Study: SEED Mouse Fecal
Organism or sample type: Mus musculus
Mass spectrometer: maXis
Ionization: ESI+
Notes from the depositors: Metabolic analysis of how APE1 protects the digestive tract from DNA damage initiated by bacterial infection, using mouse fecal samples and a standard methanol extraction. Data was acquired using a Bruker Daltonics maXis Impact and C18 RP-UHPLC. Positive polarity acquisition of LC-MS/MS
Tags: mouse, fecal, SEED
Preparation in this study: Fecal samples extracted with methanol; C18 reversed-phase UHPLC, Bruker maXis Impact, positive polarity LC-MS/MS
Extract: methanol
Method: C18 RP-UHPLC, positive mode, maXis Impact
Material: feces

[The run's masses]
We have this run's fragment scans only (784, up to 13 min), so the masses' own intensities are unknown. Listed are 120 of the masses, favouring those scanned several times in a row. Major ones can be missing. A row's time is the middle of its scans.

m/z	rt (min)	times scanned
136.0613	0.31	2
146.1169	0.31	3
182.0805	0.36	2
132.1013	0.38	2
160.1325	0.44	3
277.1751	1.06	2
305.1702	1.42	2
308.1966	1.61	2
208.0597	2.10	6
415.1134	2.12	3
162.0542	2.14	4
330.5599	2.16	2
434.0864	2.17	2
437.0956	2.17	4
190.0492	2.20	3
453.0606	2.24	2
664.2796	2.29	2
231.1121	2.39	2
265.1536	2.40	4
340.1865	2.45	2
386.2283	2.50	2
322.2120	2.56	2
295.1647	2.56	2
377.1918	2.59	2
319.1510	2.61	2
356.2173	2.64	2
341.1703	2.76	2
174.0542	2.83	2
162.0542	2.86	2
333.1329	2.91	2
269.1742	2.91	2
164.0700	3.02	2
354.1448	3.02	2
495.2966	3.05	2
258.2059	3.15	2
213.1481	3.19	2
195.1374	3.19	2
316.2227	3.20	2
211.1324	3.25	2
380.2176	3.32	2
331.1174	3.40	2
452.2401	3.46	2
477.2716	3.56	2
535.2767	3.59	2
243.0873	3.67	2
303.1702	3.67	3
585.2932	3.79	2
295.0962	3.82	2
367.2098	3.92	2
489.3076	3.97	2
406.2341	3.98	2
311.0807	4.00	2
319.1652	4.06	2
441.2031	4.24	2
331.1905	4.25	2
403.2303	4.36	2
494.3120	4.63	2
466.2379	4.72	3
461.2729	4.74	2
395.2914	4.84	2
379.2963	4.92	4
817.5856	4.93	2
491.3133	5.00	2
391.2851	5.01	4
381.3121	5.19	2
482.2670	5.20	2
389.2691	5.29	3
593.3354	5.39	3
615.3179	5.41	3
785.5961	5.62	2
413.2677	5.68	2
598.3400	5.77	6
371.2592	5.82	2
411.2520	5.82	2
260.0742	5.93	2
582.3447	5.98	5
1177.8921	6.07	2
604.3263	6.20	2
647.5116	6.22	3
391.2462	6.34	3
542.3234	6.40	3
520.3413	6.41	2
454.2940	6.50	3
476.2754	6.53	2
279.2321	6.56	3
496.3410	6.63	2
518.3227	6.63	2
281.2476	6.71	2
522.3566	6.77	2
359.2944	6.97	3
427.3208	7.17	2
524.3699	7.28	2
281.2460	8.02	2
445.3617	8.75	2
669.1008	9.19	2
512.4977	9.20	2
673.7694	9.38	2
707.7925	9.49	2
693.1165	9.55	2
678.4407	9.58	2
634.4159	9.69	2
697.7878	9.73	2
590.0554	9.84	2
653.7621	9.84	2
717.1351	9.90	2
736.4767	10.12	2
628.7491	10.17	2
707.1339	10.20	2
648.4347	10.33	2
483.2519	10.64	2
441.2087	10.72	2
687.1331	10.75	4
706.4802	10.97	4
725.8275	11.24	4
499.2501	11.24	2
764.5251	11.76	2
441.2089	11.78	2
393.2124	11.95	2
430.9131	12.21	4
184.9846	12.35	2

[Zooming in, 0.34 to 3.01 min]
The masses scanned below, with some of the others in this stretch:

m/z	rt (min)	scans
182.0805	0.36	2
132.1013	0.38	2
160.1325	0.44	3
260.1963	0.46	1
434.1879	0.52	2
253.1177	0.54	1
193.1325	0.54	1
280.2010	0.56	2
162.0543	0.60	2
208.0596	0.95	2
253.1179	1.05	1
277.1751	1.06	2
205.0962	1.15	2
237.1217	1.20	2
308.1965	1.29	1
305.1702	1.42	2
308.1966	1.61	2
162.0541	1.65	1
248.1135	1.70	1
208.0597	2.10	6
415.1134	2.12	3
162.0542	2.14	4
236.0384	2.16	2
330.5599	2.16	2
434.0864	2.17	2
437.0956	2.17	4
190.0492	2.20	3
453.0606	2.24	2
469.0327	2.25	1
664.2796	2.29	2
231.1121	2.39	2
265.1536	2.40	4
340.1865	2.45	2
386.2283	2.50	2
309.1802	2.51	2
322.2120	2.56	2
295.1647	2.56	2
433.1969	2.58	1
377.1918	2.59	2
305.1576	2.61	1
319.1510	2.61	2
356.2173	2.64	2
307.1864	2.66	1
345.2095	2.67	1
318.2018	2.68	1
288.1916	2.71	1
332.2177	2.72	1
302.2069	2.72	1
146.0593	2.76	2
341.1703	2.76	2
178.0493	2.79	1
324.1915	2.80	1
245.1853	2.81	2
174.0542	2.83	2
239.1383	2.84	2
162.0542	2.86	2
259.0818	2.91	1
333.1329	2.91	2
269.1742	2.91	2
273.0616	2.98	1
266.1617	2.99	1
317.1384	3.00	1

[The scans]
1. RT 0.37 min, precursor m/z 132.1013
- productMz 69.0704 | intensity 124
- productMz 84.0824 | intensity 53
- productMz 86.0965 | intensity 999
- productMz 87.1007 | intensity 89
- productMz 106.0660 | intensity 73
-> Ion C6H14NO2+, likely [M+H]+ of C6H13NO2; structure open. (p = 0.75).
Structure candidates for C6H13NO2 [M+H]+, most likely first:
  Isoleucine, CCC(C)C(N)C(=O)O, p=0.18
  Leucine, CC(C)CC(N)C(=O)O, p=0.08
  Norleucine, CCCCC(N)C(=O)O, p=0.05
  none of these, p=0.69
Assigned peaks:
  69.0704: C5H9+ loss of CH5NO2
  86.0965: C5H12N+ loss of CH2O2

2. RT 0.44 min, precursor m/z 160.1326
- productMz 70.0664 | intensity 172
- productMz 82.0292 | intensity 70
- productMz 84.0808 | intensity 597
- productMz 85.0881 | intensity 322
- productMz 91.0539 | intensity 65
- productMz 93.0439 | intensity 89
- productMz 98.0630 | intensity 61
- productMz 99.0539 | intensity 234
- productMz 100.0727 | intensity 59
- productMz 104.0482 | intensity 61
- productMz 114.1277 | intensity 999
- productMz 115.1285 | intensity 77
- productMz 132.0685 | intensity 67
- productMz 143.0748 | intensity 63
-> Ion formula C8H18NO2+; adduct and structure open. A better scan would help confirm this. (p = 0.98).
Assigned peaks:
  70.0664: C4H8N+ loss of C4H10O2
  84.0808: C5H10N+ loss of C3H8O2
  114.1277: C7H16N+ loss of CH2O2

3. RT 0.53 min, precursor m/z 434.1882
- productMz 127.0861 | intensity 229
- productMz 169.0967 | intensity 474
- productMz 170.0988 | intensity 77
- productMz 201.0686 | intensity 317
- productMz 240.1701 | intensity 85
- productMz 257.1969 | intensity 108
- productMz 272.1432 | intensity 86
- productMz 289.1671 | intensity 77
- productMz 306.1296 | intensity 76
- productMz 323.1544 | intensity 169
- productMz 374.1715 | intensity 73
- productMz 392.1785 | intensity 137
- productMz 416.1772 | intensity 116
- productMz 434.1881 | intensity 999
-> Ion C17H32N5O4S2+, likely [M+H]+ of C17H31N5O4S2; structure open. A better scan would help confirm this. (p = 0.81).
Assigned peaks:
  127.0861: C6H11N2O+
  169.0967: C8H13N2O2+
  240.1701: C12H22N3O2+
  257.1969: C12H25N4O2+
  272.1432: C12H22N3O2S+
  306.1296: C12H24N3O2S2+
  392.1785: C15H30N5O3S2+ loss of C2H2O
  416.1772: C17H30N5O3S2+ loss of H2O
  434.1881: precursor

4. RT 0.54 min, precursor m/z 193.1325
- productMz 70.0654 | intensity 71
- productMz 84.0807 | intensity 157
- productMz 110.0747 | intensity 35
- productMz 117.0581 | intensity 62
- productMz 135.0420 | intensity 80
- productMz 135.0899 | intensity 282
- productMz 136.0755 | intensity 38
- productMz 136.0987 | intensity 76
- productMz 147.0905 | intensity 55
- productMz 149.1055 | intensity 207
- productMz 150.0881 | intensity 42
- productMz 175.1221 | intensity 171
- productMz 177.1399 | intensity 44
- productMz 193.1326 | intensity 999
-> Best ion formula, uncertain: C11H17N2O+. (p = 0.85).
Assigned peaks:
  70.0654: C4H8N+
  84.0807: C5H10N+
  135.0899: C8H11N2+ loss of C3H6O
  136.0755: C8H10NO+ loss of C3H7N
  147.0905: C9H11N2+ loss of C2H6O
  149.1055: C9H13N2+ loss of C2H4O
  175.1221: C11H15N2+ loss of H2O
  193.1326: precursor

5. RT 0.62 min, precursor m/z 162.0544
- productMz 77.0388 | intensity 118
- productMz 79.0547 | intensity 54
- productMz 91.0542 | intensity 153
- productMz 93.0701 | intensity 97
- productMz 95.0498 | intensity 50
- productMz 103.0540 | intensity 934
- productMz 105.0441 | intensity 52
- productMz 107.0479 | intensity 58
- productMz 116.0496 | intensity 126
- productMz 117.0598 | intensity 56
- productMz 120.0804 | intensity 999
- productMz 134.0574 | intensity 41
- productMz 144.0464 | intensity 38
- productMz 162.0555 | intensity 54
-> Ion C9H8NO2+, likely [M+H]+ of C9H7NO2; structure open. (p = 0.78).
Structure candidates for C9H7NO2 [M+H]+, most likely first:
  2,8-Quinolinediol, O=c1ccc2cccc(O)c2[nH]1, p=0.07
  Jineol, Oc1cnc2c(O)cccc2c1, p=0.07
  none of these, p=0.86
Assigned peaks:
  77.0388: C6H5+ loss of C3H3NO2
  79.0547: C6H7+ loss of C3HNO2
  91.0542: C7H7+ loss of C2HNO2
  95.0498: C6H7O+ loss of C3HNO
  103.0540: C8H7+ loss of CHNO2
  107.0479: C7H7O+ loss of C2HNO
  116.0496: C8H6N+ loss of CH2O2
  162.0555: precursor

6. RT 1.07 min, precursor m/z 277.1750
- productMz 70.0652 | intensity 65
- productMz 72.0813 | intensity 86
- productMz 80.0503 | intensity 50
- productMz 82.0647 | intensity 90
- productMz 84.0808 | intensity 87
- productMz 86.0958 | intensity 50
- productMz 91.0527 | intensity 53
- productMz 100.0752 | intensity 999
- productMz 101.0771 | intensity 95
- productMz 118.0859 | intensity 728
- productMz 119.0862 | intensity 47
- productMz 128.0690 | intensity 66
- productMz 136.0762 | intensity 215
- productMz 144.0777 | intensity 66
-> Ion C12H25N2O5+, likely [M+H]+ of C12H24N2O5; structure open. A better scan would help confirm this. (p = 0.86).
Assigned peaks:
  70.0652: C4H8N+
  72.0813: C4H10N+
  80.0503: C5H6N+
  82.0647: C5H8N+
  84.0808: C5H10N+
  86.0958: C5H12N+
  91.0527: C7H7+
  100.0752: C5H10NO+
  118.0859: C5H12NO2+
  119.0862: C9H11+
  128.0690: C6H10NO2+
  136.0762: C8H10NO+

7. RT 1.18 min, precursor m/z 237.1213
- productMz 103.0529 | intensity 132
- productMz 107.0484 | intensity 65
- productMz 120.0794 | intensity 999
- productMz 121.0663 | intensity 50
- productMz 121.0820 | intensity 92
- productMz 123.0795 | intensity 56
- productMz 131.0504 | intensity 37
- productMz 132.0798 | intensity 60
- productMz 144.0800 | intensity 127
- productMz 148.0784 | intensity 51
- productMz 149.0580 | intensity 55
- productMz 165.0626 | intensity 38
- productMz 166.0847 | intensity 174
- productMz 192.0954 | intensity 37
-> Ion C12H17N2O3+, likely [M+H]+ of C12H16N2O3; structure open. A better scan would help confirm this. (p = 0.86).
Structure candidates for C12H16N2O3 [M+H]+, most likely first:
  2-(ethylcarbamoylamino)-3-phenylpropanoic acid, CCNC(=O)NC(Cc1ccccc1)C(=O)O, p=0.11
  Ala-phe, CC(N)C(=O)NC(Cc1ccccc1)C(=O)O, p=0.09
  beta-Ala-Phe, NCCC(=O)NC(Cc1ccccc1)C(=O)O, p=0.04
  none of these, p=0.76
Assigned peaks:
  103.0529: C8H7+
  107.0484: C7H7O+
  120.0794: C8H10N+
  123.0795: C8H11O+
  132.0798: C9H10N+
  144.0800: C10H10N+ loss of C2H7NO3
  149.0580: C9H9O2+ loss of C3H8N2O
  166.0847: C9H12NO2+ loss of C3H5NO

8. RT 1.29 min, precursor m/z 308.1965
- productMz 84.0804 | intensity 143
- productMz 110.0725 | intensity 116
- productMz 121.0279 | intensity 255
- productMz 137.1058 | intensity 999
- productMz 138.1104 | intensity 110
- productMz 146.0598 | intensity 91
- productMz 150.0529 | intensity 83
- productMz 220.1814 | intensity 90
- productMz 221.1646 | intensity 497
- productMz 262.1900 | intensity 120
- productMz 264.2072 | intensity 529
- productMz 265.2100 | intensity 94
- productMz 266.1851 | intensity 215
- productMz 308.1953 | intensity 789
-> Ion C16H26N3O3+, likely [M+H]+ of C16H25N3O3; structure open. A better scan would help confirm this. (p = 0.80).
Assigned peaks:
  84.0804: C5H10N+
  121.0279: C7H5O2+
  137.1058: C8H13N2+
  146.0598: C9H8NO+
  220.1814: C13H22N3+ loss of C3H4O3
  221.1646: C13H21N2O+ loss of C3H5NO2
  262.1900: C15H24N3O+ loss of CH2O2
  264.2072: C15H26N3O+ loss of CO2
  266.1851: C14H24N3O2+ loss of C2H2O
  308.1953: precursor

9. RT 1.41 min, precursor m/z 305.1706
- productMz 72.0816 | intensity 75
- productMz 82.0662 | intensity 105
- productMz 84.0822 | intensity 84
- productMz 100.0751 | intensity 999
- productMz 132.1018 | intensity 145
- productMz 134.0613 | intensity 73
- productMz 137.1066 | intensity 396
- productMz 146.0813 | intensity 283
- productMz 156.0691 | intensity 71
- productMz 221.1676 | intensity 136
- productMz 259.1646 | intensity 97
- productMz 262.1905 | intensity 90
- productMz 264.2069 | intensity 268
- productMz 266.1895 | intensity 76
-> Ion C13H25N2O6+, likely [M+H]+ of C13H24N2O6; structure open. (p = 0.86).
Assigned peaks:
  72.0816: C4H10N+
  82.0662: C5H8N+
  84.0822: C5H10N+
  100.0751: C5H10NO+
  132.1018: C6H14NO2+
  134.0613: C8H8NO+
  137.1066: C8H13N2+
  146.0813: C6H12NO3+
  259.1646: C12H23N2O4+ loss of CH2O2

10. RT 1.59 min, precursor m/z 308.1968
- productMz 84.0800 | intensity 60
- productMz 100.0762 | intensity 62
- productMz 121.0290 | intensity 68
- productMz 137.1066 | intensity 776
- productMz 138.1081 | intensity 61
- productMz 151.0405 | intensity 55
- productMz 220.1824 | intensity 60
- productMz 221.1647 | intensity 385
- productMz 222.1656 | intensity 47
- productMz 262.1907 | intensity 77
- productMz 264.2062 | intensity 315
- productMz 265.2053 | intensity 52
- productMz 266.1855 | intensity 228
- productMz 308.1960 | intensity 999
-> Ion C16H26N3O3+, likely [M+H]+ of C16H25N3O3; structure open. (p = 0.75). Likely class: Carboxylic acids and derivatives. A better scan would help confirm this.
Assigned peaks:
  84.0800: C5H10N+
  100.0762: C5H10NO+
  121.0290: C7H5O2+
  137.1066: C8H13N2+
  221.1647: C13H21N2O+ loss of C3H5NO2
  262.1907: C15H24N3O+ loss of CH2O2
  264.2062: C15H26N3O+ loss of CO2
  266.1855: C14H24N3O2+ loss of C2H2O
  308.1960: precursor

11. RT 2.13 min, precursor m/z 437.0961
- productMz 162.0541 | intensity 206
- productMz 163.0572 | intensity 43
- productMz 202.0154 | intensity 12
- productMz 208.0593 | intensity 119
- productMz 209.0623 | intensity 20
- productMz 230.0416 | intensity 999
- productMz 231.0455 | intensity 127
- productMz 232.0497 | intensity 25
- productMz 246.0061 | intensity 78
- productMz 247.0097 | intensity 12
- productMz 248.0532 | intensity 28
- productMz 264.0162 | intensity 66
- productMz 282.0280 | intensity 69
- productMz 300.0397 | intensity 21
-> Best ion formula, uncertain: C20H18N2NaO8+. (p = 0.87).
Assigned peaks:
  162.0541: C9H8NO2+
  230.0416: C10H9NNaO4+

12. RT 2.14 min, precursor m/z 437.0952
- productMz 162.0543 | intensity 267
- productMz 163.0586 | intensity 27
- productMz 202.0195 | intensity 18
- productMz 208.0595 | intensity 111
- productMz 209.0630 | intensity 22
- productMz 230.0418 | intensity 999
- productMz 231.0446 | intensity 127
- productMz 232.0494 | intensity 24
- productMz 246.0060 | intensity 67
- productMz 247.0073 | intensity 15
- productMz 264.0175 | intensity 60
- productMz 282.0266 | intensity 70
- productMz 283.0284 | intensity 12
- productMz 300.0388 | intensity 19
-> Best ion formula, uncertain: C20H18N2NaO8+. (p = 0.87).
Assigned peaks:
  162.0543: C9H8NO2+
  230.0418: C10H9NNaO4+

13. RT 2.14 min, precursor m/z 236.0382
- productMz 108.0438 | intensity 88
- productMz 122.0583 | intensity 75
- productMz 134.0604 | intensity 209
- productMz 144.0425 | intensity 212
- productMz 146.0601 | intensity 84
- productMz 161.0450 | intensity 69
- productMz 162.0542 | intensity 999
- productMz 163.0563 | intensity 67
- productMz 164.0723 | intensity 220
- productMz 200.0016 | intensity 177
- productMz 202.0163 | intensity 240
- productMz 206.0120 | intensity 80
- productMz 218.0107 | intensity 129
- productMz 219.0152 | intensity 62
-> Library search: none. Candidate ion formulas, none certain: C11H10NO3S+ 0.39.

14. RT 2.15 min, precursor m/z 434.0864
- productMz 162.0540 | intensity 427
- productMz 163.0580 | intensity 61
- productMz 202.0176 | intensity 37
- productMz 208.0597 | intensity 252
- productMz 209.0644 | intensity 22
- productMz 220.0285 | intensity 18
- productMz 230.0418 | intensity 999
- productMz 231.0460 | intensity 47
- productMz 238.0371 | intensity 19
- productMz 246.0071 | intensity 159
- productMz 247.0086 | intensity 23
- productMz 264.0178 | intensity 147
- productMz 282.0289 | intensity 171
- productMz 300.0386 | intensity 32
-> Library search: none. Candidate ion formulas, none certain: C15H20N3O10S+ 0.34.

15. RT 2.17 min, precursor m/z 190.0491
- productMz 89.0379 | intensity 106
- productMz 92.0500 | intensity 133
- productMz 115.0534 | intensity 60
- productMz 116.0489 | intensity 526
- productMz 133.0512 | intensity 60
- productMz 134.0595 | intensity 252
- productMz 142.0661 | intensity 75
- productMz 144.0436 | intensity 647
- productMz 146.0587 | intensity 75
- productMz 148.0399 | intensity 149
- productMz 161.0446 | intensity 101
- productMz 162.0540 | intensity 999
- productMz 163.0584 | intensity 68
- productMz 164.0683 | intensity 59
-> [M+H]+ of C10H7NO3; best candidate, uncertain: Kynurenic acid, O=C(O)c1cc(=O)c2ccccc2[nH]1. (p = 0.68). Likely class: Quinolines and derivatives.
Structure candidates for C10H7NO3 [M+H]+, most likely first:
  Kynurenic acid, O=C(O)c1cc(=O)c2ccccc2[nH]1, p=0.68
  8-hydroxy-2-quinolinecarboxylic acid, O=C(O)c1ccc2cccc(O)c2n1, p=0.05
  none of these, p=0.27
Assigned peaks:
  89.0379: C7H5+
  92.0500: C6H6N+ loss of C4H2O3
  115.0534: C9H7+ loss of CHNO3
  116.0489: C8H6N+ loss of C2H2O3
  134.0595: C8H8NO+ loss of C2O2
  144.0436: C9H6NO+ loss of CH2O2
  146.0587: C9H8NO+ loss of CO2
  148.0399: C8H6NO2+ loss of C2H2O
  162.0540: C9H8NO2+ loss of CO

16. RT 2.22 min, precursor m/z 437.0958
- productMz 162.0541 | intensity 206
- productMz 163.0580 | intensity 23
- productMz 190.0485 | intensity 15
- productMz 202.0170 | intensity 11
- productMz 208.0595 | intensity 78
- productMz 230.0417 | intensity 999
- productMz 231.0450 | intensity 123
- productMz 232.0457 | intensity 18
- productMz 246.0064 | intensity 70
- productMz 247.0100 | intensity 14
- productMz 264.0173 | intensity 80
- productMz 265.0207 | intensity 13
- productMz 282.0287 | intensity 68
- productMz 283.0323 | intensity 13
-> Best ion formula, uncertain: C20H18N2NaO8+. (p = 0.87).
Assigned peaks:
  162.0541: C9H8NO2+
  230.0417: C10H9NNaO4+

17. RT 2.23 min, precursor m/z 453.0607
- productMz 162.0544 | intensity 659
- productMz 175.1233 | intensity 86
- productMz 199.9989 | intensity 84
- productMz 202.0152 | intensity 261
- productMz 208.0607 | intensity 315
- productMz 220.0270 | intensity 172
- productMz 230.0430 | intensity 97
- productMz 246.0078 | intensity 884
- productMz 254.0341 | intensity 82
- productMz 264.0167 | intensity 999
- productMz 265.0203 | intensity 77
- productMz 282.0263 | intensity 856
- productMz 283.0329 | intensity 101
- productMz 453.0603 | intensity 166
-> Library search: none. Candidate ion formulas, none certain: C18H17N2O10S+ 0.33.

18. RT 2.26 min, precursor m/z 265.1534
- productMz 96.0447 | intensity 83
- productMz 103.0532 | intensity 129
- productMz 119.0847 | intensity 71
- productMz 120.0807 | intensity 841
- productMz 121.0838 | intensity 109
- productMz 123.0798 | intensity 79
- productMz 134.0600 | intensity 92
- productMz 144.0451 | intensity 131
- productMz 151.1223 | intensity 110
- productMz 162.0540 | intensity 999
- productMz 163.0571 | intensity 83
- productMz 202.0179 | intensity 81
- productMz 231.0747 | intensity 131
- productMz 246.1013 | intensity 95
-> Best ion formula, uncertain: C14H21N2O3+. (p = 0.76).
Assigned peaks:
  96.0447: C5H6NO+
  103.0532: C8H7+
  119.0847: C9H11+
  120.0807: C8H10N+
  123.0798: C8H11O+
  134.0600: C8H8NO+
  144.0451: C9H6NO+
  151.1223: C9H15N2+
  162.0540: C9H8NO2+

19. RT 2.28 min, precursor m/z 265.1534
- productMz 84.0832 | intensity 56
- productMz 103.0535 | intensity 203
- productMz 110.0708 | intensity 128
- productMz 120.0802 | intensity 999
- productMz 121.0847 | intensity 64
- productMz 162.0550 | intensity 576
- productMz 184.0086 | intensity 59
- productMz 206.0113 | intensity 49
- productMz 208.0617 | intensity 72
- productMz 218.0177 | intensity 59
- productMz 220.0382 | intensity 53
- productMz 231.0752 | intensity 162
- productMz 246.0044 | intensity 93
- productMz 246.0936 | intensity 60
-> Ion C14H21N2O3+, likely [M+H]+ of C14H20N2O3; structure open. (p = 0.87).
Assigned peaks:
  103.0535: C8H7+
  120.0802: C8H10N+
  162.0550: C9H8NO2+

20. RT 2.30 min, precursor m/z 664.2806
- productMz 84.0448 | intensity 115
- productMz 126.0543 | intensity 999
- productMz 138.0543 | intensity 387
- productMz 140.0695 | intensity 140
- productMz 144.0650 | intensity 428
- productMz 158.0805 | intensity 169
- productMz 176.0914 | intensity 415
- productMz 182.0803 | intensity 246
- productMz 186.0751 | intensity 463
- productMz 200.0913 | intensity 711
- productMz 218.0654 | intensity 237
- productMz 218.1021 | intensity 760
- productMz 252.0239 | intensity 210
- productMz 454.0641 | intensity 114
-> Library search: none. Candidate ion formulas, none certain: C29H46NO16+ 0.35. By mass alone: 84.0448 C4H6NO+.

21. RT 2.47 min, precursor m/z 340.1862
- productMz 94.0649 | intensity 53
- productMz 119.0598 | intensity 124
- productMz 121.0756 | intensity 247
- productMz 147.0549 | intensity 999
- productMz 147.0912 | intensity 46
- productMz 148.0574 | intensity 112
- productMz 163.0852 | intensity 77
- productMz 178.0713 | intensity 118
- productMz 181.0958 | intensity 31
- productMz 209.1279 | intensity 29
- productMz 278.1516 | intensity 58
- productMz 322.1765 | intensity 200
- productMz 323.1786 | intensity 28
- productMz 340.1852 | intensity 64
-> Ion C16H26N3O5+, likely [M+H]+ of C16H25N3O5; structure open. A better scan would help confirm this. (p = 0.78).
Assigned peaks:
  94.0649: C6H8N+
  119.0598: C7H7N2+
  121.0756: C7H9N2+
  147.0549: C8H7N2O+
  147.0912: C9H11N2+
  163.0852: C9H11N2O+
  178.0713: C6H12NO5+
  278.1516: C14H20N3O3+ loss of C2H6O2
  322.1765: C16H24N3O4+ loss of H2O
  340.1852: precursor

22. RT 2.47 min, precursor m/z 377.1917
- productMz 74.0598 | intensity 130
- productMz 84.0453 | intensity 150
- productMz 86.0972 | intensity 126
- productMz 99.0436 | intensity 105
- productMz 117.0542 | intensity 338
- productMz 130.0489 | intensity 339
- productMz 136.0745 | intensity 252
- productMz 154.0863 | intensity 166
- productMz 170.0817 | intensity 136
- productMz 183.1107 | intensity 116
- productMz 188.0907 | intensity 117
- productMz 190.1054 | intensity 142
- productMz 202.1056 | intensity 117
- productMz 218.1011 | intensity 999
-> Ion C16H29N2O8+, likely [M+H]+ of C16H28N2O8; structure open. (p = 0.89).
Assigned peaks:
  74.0598: C3H8NO+
  84.0453: C4H6NO+
  86.0972: C5H12N+
  99.0436: C5H7O2+
  117.0542: C5H9O3+
  130.0489: C5H8NO3+
  136.0745: C8H10NO+
  154.0863: C8H12NO2+
  170.0817: C8H12NO3+
  183.1107: C9H15N2O2+
  188.0907: C8H14NO4+
  190.1054: C8H16NO4+
  202.1056: C9H16NO4+
  218.1011: C9H16NO5+

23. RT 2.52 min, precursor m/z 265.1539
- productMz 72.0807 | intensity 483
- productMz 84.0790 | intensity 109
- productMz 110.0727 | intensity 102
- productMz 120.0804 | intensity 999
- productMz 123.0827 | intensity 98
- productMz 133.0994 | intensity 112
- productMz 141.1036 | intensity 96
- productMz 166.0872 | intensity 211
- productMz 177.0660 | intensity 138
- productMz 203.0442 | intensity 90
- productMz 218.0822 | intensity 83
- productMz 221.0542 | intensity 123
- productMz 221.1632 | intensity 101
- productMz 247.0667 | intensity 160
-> Tentatively Valylphenylalanine, CC(C)C(N)C(=O)NC(Cc1ccccc1)C(=O)O or a related isomer (C14H20N2O3, [M+H]+). (p = 0.59). Likely class: Carboxylic acids and derivatives.
Structure candidates for C14H20N2O3 [M+H]+, most likely first:
  Valylphenylalanine, CC(C)C(N)C(=O)NC(Cc1ccccc1)C(=O)O, p=0.15
  none of these, p=0.85
Assigned peaks:
  72.0807: C4H10N+
  84.0790: C5H10N+
  120.0804: C8H10N+
  133.0994: C10H13+
  141.1036: C7H13N2O+
  166.0872: C9H12NO2+ loss of C5H9NO
  177.0660: C9H9N2O2+ loss of C5H12O
  221.1632: C13H21N2O+ loss of CO2

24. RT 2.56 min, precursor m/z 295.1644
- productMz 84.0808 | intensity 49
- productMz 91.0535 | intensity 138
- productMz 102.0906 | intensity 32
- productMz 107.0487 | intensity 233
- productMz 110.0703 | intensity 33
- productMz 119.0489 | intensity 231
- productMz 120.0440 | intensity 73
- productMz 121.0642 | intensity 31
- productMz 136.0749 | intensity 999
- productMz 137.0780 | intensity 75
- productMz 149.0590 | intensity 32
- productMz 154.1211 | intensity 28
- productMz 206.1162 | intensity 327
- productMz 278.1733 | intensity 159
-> Likely H-Tyr-Leu-OH, CC(C)CC(NC(=O)C(N)Cc1ccc(O)cc1)C(=O)O or a close isomer (C15H22N2O4, [M+H]+). A better scan would help confirm this. (p = 0.86).
Structure candidates for C15H22N2O4 [M+H]+, most likely first:
  H-Tyr-Leu-OH, CC(C)CC(NC(=O)C(N)Cc1ccc(O)cc1)C(=O)O, p=0.33
  H-Tyr-Ile-OH, CCC(C)C(NC(=O)C(N)Cc1ccc(O)cc1)C(=O)O, p=0.08
  none of these, p=0.59
Assigned peaks:
  84.0808: C5H10N+
  91.0535: C7H7+
  107.0487: C7H7O+
  119.0489: C8H7O+
  120.0440: C7H6NO+
  136.0749: C8H10NO+
  206.1162: C12H16NO2+ loss of C3H7NO2

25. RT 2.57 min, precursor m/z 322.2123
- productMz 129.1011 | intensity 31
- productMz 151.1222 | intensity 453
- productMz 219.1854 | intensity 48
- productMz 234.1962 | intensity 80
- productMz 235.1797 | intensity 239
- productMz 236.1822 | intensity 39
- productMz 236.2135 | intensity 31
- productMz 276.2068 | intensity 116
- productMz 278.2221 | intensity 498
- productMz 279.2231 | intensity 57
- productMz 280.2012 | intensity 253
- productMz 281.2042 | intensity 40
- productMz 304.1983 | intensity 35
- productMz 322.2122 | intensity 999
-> Best ion formula, uncertain: C17H28N3O3+. A better scan would help confirm this. (p = 0.76).
Structure candidates for C17H27N3O3 [M+H]+, most likely first:
  CC(=O)NC(CCCCNCCCCc1cccnc1)C(=O)O (in silico), p=0.12
  none of these, p=0.88
Assigned peaks:
  129.1011: C6H13N2O+
  151.1222: C9H15N2+
  219.1854: C14H23N2+
  234.1962: C14H24N3+ loss of C3H4O3
  235.1797: C14H23N2O+ loss of C3H5NO2
  276.2068: C16H26N3O+ loss of CH2O2
  278.2221: C16H28N3O+ loss of CO2
  280.2012: C15H26N3O2+ loss of C2H2O
  304.1983: C17H26N3O2+ loss of H2O
  322.2122: precursor

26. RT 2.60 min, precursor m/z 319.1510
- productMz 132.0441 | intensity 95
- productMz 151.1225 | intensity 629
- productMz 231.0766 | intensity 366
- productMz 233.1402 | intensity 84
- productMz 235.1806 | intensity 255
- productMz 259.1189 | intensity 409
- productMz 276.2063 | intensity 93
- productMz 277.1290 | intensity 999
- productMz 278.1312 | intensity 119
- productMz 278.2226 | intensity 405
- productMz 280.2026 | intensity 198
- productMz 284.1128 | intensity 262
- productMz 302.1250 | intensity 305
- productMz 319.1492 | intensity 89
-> Best ion formula, uncertain: C14H19N6O3+. A better scan would help confirm this. (p = 0.75).
Assigned peaks:
  132.0441: C8H6NO+
  151.1225: C9H15N2+
  231.0766: C12H11N2O3+ loss of C2H8N4
  233.1402: C12H17N4O+ loss of C2H2N2O2
  259.1189: C13H15N4O2+ loss of CH4N2O
  277.1290: C13H17N4O3+ loss of CH2N2
  284.1128: C14H14N5O2+ loss of H2O + NH3
  302.1250: C14H16N5O3+ loss of NH3
  319.1492: precursor

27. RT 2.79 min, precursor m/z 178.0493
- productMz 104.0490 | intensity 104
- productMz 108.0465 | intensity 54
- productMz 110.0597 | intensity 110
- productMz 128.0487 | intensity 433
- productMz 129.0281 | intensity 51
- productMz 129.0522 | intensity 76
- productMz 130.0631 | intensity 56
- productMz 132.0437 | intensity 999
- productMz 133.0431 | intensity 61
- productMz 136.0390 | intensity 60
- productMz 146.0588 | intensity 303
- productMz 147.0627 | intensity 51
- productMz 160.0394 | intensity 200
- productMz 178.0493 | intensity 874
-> Ion C9H8NO3+, likely [M+H]+ of C9H7NO3; structure open. (p = 0.99).
Structure candidates for C9H7NO3 [M+H]+, most likely first:
  4,8-dihydroxy-1H-quinolin-2-one, O=c1cc(O)c2cccc(O)c2[nH]1, p=0.12
  4,6-dihydroxy-1H-quinolin-2-one, O=c1cc(O)c2cc(O)ccc2[nH]1, p=0.05
  none of these, p=0.83
Assigned peaks:
  104.0490: C7H6N+ loss of C2H2O3
  132.0437: C8H6NO+ loss of CH2O2
  136.0390: C7H6NO2+ loss of C2H2O
  160.0394: C9H6NO2+ loss of H2O
  178.0493: precursor

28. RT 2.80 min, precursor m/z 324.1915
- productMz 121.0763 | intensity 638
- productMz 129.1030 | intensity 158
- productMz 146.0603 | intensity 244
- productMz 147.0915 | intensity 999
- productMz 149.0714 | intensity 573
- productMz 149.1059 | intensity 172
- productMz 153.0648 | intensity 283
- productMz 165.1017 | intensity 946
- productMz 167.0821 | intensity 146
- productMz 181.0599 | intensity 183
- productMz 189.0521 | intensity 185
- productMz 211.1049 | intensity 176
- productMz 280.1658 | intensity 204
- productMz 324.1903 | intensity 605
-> Ion C16H26N3O4+, likely [M+H]+ of C16H25N3O4; structure open. (p = 0.75). Likely class: Carboxylic acids and derivatives.
Assigned peaks:
  121.0763: C7H9N2+
  129.1030: C6H13N2O+
  146.0603: C9H8NO+
  147.0915: C9H11N2+
  149.0714: C8H9N2O+
  149.1059: C9H13N2+
  153.0648: C7H9N2O2+
  165.1017: C9H13N2O+
  167.0821: C8H11N2O2+
  181.0599: C8H9N2O3+
  280.1658: C14H22N3O3+ loss of C2H4O
  324.1903: precursor

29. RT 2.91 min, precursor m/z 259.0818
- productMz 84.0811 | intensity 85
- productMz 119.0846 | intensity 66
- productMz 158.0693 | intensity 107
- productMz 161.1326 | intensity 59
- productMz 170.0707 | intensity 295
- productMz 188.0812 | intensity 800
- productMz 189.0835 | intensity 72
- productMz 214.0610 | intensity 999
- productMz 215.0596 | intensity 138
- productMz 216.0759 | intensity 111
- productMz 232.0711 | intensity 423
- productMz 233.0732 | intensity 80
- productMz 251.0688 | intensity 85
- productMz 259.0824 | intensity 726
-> Ion C12H11N4O3+, likely [M+H]+ of C12H10N4O3; structure open. (p = 0.94). Likely class: Pteridines and derivatives.
Structure candidates for C12H10N4O3 [M+H]+, most likely first:
  11-hydroxylumichrome, Cc1cc2nc3[nH]c(=O)[nH]c(=O)c3nc2cc1CO, p=0.30
  8-(hydroxymethyl)-7-methyl-1H-benzo[g]pteridine-2,4-dione, Cc1cc2nc3c(=O)[nH]c(=O)nc-3[nH]c2cc1CO (in silico), p=0.06
  none of these, p=0.64
Assigned peaks:
  119.0846: C9H11+
  158.0693: C9H8N3+
  170.0707: C10H8N3+ loss of C2H3NO3
  188.0812: C10H10N3O+ loss of C2HNO2
  214.0610: C11H8N3O2+ loss of CH3NO
  216.0759: C11H10N3O2+ loss of HNCO
  232.0711: C11H10N3O3+ loss of HCN
  259.0824: precursor

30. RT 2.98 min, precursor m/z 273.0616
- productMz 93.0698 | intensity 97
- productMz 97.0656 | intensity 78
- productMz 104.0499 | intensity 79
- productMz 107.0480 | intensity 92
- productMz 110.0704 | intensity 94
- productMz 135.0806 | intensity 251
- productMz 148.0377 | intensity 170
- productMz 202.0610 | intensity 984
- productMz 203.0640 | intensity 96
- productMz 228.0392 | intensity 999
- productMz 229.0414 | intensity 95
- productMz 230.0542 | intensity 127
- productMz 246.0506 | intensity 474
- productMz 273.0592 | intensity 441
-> Ion C12H9N4O4+, likely [M+H]+ of C12H8N4O4; structure open. (p = 0.96).
Structure candidates for C12H8N4O4 [M+H]+, most likely first:
  4-(2,6-dioxo-3,7-dihydropurin-8-yl)benzoic acid, O=C(O)c1ccc(-c2nc3[nH]c(=O)[nH]c(=O)c3[nH]2)cc1, p=0.16
  10-methyl-2,4-dioxobenzo[g]pteridine-7-carboxylic acid, Cn1c2nc(=O)[nH]c(=O)c-2nc2cc(C(=O)O)ccc21, p=0.15
  7-methyl-2,4-dioxo-1H-benzo[g]pteridine-8-carboxylic acid, Cc1cc2nc3c(=O)[nH]c(=O)[nH]c3nc2cc1C(=O)O, p=0.07
  none of these, p=0.62
Assigned peaks:
  104.0499: C7H6N+
  202.0610: C10H8N3O2+ loss of C2HNO2
  228.0392: C11H6N3O3+ loss of CH3NO
  230.0542: C11H8N3O3+ loss of HNCO
  246.0506: C11H8N3O4+ loss of HCN
  273.0592: precursor

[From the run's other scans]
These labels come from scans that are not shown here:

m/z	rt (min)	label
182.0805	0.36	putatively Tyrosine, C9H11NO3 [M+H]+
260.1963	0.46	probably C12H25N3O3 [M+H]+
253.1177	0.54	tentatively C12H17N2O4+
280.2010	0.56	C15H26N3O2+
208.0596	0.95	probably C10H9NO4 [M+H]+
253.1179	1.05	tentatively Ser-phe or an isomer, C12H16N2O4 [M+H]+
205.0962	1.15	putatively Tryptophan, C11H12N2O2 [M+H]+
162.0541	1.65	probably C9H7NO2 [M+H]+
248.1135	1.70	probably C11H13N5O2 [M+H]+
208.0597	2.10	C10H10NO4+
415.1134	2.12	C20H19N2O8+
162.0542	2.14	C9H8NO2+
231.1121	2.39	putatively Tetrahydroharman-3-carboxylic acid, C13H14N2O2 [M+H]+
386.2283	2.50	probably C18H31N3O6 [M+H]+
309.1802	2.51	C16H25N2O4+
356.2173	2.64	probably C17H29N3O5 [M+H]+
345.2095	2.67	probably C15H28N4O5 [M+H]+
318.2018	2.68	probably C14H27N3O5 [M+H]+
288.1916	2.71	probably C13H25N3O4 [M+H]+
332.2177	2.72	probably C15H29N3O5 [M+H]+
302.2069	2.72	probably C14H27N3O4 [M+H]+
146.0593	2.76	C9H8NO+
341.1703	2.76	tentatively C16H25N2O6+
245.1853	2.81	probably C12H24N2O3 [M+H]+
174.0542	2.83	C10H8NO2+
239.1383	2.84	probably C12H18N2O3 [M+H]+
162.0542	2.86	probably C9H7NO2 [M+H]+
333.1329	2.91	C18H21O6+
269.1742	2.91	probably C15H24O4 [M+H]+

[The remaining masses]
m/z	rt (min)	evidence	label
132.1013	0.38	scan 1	probably C6H13NO2 [M+H]+
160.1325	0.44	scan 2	probably C8H18NO2+
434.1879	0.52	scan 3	probably C17H31N5O4S2 [M+H]+
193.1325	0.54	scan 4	tentatively C11H17N2O+
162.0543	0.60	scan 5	probably C9H7NO2 [M+H]+
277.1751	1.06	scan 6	probably C12H24N2O5 [M+H]+
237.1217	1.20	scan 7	probably C12H16N2O3 [M+H]+
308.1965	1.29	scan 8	probably C16H25N3O3 [M+H]+
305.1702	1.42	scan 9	probably C13H24N2O6 [M+H]+
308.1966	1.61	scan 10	probably C16H25N3O3 [M+H]+
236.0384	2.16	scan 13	unassigned
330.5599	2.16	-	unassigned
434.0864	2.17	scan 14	unassigned
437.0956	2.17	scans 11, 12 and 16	tentatively C20H18N2NaO8+
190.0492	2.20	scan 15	tentatively Kynurenic acid, C10H7NO3 [M+H]+
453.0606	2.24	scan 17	unassigned
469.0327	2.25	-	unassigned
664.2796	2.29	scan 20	unassigned
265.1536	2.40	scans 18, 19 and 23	tentatively Valylphenylalanine or an isomer, C14H20N2O3 [M+H]+
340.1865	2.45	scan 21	probably C16H25N3O5 [M+H]+
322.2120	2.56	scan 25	tentatively C17H28N3O3+
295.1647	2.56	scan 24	likely H-Tyr-Leu-OH or an isomer, C15H22N2O4 [M+H]+
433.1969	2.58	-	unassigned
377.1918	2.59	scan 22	probably C16H28N2O8 [M+H]+
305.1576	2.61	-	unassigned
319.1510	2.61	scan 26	tentatively C14H19N6O3+
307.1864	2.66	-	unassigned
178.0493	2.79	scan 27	probably C9H7NO3 [M+H]+
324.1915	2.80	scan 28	probably C16H25N3O4 [M+H]+
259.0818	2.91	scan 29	probably C12H10N4O3 [M+H]+
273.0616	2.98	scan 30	probably C12H8N4O4 [M+H]+
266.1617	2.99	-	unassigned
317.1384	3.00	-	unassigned